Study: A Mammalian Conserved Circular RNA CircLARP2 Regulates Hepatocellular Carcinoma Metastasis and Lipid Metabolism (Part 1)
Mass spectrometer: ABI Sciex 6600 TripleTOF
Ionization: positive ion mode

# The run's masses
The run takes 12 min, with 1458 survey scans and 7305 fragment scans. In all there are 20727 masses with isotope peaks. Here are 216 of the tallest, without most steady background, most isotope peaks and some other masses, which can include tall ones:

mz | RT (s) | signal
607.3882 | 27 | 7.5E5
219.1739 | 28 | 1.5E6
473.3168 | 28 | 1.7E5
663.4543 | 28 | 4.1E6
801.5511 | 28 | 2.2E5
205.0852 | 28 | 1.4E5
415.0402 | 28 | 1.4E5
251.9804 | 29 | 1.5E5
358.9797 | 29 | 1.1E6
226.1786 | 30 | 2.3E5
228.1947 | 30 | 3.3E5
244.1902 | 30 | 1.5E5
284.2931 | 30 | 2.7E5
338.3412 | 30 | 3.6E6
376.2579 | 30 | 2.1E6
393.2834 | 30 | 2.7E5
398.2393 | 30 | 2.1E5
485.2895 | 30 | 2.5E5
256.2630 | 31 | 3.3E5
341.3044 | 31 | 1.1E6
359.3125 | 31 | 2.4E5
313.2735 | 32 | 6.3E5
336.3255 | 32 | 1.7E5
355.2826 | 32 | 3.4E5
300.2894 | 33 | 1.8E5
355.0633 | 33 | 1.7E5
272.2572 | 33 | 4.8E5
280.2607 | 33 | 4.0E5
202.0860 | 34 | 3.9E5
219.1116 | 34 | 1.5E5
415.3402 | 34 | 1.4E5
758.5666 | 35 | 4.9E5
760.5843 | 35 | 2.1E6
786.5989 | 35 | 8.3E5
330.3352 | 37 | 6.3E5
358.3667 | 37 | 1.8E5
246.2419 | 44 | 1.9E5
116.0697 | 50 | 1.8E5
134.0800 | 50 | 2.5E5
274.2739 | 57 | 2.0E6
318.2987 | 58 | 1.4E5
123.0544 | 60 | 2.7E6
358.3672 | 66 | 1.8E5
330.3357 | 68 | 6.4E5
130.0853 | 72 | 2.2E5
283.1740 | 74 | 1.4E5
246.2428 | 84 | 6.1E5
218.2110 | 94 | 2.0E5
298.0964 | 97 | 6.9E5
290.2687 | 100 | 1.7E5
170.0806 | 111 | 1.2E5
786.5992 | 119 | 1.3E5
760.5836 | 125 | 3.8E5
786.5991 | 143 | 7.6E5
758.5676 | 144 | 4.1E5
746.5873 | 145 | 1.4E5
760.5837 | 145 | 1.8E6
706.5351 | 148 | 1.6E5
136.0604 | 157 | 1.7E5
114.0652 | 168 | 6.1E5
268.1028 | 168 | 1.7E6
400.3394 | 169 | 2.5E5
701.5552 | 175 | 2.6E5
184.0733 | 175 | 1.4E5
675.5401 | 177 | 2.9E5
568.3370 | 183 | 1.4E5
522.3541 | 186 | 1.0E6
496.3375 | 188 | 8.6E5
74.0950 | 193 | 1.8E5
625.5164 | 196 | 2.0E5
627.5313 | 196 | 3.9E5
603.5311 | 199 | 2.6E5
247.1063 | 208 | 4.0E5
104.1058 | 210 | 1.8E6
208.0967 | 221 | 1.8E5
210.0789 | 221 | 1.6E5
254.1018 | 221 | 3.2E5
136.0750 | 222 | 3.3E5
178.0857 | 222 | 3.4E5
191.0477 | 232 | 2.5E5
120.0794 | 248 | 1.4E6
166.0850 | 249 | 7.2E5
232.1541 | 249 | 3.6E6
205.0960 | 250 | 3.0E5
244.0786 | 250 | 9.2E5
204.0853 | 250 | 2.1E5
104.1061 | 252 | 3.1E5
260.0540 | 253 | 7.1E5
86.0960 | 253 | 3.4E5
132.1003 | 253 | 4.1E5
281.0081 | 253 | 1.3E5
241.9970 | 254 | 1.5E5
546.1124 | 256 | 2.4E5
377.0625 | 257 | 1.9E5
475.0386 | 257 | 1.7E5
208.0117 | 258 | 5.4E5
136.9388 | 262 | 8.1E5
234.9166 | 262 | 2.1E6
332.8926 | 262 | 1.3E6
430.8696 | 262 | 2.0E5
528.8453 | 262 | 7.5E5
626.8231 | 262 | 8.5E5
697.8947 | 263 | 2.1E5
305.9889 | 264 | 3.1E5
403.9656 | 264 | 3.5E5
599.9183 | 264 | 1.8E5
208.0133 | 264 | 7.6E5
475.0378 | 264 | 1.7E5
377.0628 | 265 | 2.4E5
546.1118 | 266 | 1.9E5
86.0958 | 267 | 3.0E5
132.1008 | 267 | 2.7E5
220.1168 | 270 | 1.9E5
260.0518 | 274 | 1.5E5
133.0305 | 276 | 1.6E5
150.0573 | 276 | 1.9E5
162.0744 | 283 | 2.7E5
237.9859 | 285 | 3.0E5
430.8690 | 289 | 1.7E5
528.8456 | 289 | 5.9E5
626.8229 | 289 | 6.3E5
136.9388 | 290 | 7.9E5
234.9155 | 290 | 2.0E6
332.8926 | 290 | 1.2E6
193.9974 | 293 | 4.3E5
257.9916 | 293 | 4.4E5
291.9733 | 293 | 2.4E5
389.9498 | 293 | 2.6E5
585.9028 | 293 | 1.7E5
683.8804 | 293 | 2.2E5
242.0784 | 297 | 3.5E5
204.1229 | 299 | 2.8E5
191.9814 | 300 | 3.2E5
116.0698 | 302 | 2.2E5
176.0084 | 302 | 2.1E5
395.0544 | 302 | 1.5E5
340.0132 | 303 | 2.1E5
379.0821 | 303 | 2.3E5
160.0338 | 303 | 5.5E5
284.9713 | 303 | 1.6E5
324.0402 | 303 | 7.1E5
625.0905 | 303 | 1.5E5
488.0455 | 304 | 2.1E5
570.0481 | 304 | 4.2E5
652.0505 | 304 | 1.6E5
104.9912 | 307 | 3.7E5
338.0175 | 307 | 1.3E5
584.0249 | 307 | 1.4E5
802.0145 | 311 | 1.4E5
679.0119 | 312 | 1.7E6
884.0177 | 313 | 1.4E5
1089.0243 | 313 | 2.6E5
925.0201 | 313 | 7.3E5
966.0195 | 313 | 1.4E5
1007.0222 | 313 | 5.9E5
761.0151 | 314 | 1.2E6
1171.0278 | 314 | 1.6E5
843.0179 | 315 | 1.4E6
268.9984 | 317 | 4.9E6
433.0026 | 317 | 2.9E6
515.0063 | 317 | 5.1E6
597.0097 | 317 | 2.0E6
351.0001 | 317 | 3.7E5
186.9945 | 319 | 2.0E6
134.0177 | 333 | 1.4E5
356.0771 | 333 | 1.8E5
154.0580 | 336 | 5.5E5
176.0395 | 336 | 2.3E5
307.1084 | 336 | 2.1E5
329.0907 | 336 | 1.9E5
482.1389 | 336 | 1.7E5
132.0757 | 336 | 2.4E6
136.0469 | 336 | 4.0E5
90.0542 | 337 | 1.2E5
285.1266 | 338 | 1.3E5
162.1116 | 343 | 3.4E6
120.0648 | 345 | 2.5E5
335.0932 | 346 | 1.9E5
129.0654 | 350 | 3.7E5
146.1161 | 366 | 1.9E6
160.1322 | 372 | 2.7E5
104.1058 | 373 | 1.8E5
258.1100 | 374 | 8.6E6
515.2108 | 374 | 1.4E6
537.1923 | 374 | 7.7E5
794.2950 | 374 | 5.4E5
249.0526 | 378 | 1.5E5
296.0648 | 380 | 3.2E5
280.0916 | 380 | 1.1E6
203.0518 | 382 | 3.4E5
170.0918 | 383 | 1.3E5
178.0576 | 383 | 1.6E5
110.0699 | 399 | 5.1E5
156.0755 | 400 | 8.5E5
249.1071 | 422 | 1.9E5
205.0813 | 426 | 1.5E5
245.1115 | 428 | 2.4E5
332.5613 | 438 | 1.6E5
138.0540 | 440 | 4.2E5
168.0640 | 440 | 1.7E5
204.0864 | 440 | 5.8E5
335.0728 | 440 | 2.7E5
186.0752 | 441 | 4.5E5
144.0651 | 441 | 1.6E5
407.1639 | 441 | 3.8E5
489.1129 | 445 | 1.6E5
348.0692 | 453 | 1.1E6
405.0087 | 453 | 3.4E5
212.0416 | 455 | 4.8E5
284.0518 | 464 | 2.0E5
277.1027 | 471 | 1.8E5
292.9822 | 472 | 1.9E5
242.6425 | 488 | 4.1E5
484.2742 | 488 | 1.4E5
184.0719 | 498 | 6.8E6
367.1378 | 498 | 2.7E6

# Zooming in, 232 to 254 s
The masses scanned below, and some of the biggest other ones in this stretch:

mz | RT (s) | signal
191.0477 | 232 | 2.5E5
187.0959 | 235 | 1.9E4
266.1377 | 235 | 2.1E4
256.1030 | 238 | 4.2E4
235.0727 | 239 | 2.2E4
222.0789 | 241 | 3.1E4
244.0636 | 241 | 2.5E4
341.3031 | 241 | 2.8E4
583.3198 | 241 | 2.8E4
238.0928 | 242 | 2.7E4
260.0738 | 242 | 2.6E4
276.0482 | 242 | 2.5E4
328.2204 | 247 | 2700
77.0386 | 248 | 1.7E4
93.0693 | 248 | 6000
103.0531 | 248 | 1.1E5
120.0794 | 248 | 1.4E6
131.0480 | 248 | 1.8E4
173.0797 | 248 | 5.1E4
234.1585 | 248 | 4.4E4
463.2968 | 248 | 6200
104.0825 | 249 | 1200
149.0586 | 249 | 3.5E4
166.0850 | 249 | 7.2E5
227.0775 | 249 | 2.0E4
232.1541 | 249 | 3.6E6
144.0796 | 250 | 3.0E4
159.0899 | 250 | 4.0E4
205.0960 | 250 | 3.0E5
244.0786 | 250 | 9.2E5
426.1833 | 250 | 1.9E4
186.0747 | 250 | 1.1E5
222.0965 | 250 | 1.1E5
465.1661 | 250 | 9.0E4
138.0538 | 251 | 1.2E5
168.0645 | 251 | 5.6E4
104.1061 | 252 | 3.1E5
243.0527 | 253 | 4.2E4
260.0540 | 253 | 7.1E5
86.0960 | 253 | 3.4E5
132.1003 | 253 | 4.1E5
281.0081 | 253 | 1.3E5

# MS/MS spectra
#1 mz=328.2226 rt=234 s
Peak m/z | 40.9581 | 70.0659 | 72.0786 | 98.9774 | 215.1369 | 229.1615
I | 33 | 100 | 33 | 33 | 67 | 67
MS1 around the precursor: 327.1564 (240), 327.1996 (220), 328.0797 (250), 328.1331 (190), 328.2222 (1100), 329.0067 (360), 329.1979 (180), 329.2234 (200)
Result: Ion C16H30N3O4+, likely [M+H]+ of C16H29N3O4; structure open.
Possible structures for C16H29N3O4 [M+H]+ (probability):
- Ile-Pro-Val, CCC(C)C(N)C(=O)N1CCCC1C(=O)NC(C(=O)O)C(C)C (0.39)
- CCC(C)C(NC(=O)C1CCCN1C(=O)C(N)C(C)C)C(=O)O (0.09)
- Diprotin B, CC(C)CC(NC(=O)C1CCCN1C(=O)C(N)C(C)C)C(=O)O (0.05)
- Leu-Pro-Val, CC(C)CC(N)C(=O)N1CCCC1C(=O)NC(C(=O)O)C(C)C (0.03)
- something else (0.44)
Fragment ions:
- 215.1369: C10H19N2O3+
- 70.0659: C4H8N+

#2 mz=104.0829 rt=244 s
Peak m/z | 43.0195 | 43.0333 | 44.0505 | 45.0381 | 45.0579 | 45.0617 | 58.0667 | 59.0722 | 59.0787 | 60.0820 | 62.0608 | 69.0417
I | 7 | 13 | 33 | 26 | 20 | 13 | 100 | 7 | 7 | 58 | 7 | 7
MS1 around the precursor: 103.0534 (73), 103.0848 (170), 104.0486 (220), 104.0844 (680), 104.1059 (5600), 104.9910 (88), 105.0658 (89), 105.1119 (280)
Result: Fragments with one fitting formula: 62.0608 C2H8NO+, 60.0820 C3H10N+, 44.0505 C2H6N+. No formula scored well. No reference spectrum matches. The spectrum may be mixed.

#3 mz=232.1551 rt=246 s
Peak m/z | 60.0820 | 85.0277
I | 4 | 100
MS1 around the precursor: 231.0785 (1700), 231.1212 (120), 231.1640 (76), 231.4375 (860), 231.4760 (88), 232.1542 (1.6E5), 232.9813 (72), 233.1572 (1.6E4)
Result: Ion formula C11H22NO4+; adduct and structure open. Class: Fatty Acyls.
Fragment ions:
- 85.0277: C4H5O2+

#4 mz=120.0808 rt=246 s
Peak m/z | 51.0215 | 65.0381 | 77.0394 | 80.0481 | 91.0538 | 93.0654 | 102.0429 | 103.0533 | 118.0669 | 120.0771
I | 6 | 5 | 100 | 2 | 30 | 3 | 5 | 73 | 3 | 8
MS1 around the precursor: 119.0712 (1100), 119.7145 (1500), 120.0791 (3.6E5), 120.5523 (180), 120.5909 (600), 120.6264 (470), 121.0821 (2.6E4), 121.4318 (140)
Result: Ion formula C8H10N+; adduct and structure open.
Fragment ions:
- 103.0533: C8H7+ loss of NH3
- 91.0538: C7H7+ loss of CH3N
- 77.0394: C6H5+ loss of C2H5N
- 65.0381: C5H5+ loss of C3H5N
- 51.0215: C4H3+ loss of C4H7N

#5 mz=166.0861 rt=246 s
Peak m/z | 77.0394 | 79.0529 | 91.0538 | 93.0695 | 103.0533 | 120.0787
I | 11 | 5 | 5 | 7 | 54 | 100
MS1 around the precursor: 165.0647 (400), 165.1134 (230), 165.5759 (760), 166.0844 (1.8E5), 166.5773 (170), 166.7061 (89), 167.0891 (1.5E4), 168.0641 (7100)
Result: [M+H]+, C9H11NO2, C(c1ccccc1)C(N)C(=O)O, Phenylalanine [level 2].
Fragment ions:
- 103.0533: C8H7+ loss of CH5NO2
- 93.0695: C7H9+ (*Cc1ccccc1)
- 91.0538: C7H7+ benzyl/tropylium
- 79.0529: C6H7+ (*c1ccccc1)
- 77.0394: C6H5+ phenyl

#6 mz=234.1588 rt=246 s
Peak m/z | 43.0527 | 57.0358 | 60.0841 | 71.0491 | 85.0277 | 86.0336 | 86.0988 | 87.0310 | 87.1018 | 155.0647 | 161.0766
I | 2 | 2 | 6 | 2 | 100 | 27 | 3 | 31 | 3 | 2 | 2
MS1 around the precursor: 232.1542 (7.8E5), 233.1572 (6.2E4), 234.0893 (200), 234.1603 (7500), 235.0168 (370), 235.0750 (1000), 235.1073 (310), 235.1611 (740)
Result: Tentative composition C11H22NO4+. The selected precursor is its M+2 isotope peak.

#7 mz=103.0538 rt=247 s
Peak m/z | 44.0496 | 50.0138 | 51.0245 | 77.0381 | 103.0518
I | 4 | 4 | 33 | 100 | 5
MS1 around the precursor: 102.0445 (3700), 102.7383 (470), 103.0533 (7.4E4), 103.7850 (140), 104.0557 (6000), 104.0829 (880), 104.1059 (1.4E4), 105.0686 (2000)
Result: Elutes with scan 5, whose fragments include this mass, so it may be a piece broken off in the ion source. Going by this scan only: Ion formula C8H7+; adduct and structure open.
Fragment ions:
- 77.0381: C6H5+ loss of C2H2

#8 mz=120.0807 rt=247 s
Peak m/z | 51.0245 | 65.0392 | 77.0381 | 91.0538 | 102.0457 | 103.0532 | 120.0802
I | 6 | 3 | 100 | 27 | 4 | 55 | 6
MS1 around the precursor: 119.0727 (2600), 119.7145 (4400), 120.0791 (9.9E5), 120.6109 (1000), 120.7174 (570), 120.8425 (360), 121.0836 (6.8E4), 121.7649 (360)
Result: Ion formula C8H10N+; adduct and structure open.
Fragment ions:
- 120.0802: C8H10N+ (precursor)
- 103.0532: C8H7+ loss of NH3
- 91.0538: C7H7+ loss of CH3N
- 77.0381: C6H5+ loss of C2H5N

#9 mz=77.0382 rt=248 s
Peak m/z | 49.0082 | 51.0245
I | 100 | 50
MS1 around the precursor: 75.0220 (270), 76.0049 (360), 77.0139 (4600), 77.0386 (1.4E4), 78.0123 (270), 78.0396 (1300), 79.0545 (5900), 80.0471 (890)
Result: Appears at about the same time as scan 5, which has this ion among its fragments, so it may be a piece formed before the scan. From this scan alone: Ion formula C6H5+; adduct and structure open. May be an in-source fragment.
Fragment ions:
- 49.0082: C4H+ loss of C2H4

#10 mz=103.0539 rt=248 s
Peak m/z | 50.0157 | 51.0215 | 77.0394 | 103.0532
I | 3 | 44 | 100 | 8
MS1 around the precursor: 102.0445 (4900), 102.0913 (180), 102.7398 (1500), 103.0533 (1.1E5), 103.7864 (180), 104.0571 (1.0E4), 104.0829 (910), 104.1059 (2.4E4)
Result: Comes out with scan 5, which has this ion among its fragments, so it may be a piece broken off in the ion source. From this scan alone: Ion formula C8H7+; adduct and structure open. A better scan would help confirm this.
Fragment ions:
- 103.0532: C8H7+ (precursor)
- 77.0394: C6H5+ loss of C2H2
- 51.0215: C4H3+ loss of C4H4

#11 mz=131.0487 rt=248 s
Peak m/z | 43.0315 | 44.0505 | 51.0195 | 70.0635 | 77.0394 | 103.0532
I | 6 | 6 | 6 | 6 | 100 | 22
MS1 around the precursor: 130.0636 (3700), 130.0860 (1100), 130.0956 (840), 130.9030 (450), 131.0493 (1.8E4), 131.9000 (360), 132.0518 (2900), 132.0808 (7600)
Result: Ion formula C9H7O+; adduct and structure open. A better scan would help confirm this.
Fragment ions:
- 103.0532: C8H7+ loss of CO
- 77.0394: C6H5+ loss of C3H2O

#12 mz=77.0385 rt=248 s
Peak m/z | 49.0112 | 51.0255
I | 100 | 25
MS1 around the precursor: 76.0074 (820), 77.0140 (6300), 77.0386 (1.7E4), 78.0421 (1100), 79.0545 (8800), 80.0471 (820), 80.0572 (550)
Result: Elutes with scan 5, whose fragments include this mass, so it may be a piece broken off in the ion source. From this scan alone: Ion formula C6H5+; adduct and structure open. May be an in-source fragment. Much of the strong signal is not assigned to this ion.

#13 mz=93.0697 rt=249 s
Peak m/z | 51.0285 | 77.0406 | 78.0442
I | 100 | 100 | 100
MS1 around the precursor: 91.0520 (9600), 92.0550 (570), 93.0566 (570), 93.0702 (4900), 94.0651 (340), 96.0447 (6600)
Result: Ion formula C7H9+; adduct and structure open. A better scan would help confirm this. Much of the strong signal is not assigned to this ion.

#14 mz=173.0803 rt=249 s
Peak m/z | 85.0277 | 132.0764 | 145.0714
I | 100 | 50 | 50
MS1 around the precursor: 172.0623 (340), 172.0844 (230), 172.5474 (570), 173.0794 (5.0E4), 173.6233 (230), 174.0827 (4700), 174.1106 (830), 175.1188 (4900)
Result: Tentative composition C8H13O4+.
Fragment ions:
- 85.0277: C4H5O2+ loss of C4H8O2

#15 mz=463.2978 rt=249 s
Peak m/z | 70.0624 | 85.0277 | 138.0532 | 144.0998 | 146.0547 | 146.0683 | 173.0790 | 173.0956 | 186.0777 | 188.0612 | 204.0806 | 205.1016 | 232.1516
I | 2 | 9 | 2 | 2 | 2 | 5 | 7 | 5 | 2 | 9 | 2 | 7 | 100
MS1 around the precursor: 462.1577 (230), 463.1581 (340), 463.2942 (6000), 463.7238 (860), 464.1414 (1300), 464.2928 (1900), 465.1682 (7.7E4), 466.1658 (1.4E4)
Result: Ion formula C22H43N2O8+; adduct and structure open. Much of the strong signal is not assigned to this ion.

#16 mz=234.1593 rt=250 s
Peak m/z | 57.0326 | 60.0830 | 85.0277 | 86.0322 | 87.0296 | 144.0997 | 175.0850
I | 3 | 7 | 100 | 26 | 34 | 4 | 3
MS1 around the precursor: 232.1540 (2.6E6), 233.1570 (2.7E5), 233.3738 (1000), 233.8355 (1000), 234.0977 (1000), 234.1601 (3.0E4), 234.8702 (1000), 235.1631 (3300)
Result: Tentative composition C11H22NO4+. The selected precursor is its M+2 isotope peak.

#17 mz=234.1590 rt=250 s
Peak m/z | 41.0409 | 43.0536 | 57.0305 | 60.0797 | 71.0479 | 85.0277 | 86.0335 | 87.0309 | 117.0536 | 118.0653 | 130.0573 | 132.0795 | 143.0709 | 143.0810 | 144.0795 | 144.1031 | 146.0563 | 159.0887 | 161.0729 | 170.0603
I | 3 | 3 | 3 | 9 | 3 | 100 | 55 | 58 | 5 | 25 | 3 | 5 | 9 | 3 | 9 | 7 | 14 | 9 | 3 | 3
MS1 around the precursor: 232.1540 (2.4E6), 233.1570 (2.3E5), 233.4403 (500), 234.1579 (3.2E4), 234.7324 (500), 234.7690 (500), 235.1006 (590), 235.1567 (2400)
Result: Fragments with one fitting formula: 118.0653 C8H8N+, 60.0797 C3H10N+. No formula scored well. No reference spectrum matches.

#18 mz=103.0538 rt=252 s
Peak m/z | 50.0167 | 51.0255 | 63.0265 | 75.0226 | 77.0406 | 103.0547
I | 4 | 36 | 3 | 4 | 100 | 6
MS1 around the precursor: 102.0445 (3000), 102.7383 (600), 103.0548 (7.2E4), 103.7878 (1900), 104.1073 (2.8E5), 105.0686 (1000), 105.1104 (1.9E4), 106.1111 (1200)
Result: Comes out with scan 5, whose fragments include this mass, so it may be a piece formed before the scan. From this scan alone: Ion formula C8H7+; adduct and structure open. This ion alone may not settle the call. Much of the strong signal is not assigned to this ion.

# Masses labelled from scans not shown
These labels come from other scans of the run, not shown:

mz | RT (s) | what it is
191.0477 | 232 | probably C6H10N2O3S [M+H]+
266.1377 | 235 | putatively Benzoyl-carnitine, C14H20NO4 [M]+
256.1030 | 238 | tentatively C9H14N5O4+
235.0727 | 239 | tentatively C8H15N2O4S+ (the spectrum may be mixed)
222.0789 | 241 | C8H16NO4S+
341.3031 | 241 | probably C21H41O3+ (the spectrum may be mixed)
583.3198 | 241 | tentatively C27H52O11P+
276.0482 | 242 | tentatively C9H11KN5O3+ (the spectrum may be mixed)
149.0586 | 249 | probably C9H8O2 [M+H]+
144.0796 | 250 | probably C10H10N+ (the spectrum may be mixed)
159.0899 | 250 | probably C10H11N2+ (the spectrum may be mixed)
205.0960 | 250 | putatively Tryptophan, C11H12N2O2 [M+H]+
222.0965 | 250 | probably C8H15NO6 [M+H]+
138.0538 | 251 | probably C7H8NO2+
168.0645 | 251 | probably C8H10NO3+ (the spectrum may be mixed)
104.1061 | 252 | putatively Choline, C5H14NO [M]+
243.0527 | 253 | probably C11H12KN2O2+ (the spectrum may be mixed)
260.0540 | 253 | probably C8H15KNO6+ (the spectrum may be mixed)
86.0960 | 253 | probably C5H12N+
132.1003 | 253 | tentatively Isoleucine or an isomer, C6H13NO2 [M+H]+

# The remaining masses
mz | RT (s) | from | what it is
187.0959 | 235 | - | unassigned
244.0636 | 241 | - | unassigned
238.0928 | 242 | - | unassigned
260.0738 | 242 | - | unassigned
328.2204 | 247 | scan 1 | probably C16H29N3O4 [M+H]+
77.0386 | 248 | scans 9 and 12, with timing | C6H5+, probably an in-source fragment of the molecule that gives 166.0850 (putatively Phenylalanine)
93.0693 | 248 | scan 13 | probably C7H9+ (the spectrum may be mixed)
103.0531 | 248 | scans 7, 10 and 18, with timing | C8H7+, probably an in-source fragment of the molecule that gives 166.0850 (putatively Phenylalanine)
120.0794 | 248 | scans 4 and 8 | C8H10N+
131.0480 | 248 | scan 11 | probably C9H7O+
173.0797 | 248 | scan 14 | tentatively C8H13O4+
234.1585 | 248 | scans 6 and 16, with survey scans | probably an isotope peak of 232.1541
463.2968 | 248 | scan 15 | probably C22H43N2O8+ (the spectrum may be mixed)
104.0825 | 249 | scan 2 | unassigned
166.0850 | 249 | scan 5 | putatively Phenylalanine, C9H11NO2 [M+H]+
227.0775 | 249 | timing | probably [M+Na]+ of the molecule that gives 205.0960 (putatively Tryptophan)
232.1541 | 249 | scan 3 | C11H22NO4+
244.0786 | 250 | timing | probably [M+Na]+ of the molecule that gives 222.0965 (C8H15NO6)
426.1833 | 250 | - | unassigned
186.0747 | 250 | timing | probably [M+H-2H2O]+ of the molecule that gives 222.0965 (C8H15NO6)
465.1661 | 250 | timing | probably [2M+Na]+ of the molecule that gives 222.0965 (C8H15NO6)
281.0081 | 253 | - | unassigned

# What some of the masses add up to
- At 249 s, 3 masses probably come from one molecule, putatively Phenylalanine (C9H11NO2): 166.0850 [M+H]+, 77.0386 fragment and 103.0531 fragment.
- At 250 s, 2 masses probably come from one molecule, putatively Tryptophan (C11H12N2O2): 205.0960 [M+H]+ and 227.0775 [M+Na]+.
- At 250 s, 4 masses probably come from one molecule, C8H15NO6: 222.0965 [M+H]+, 244.0786 [M+Na]+, 186.0747 [M+H-2H2O]+ and 465.1661 [2M+Na]+.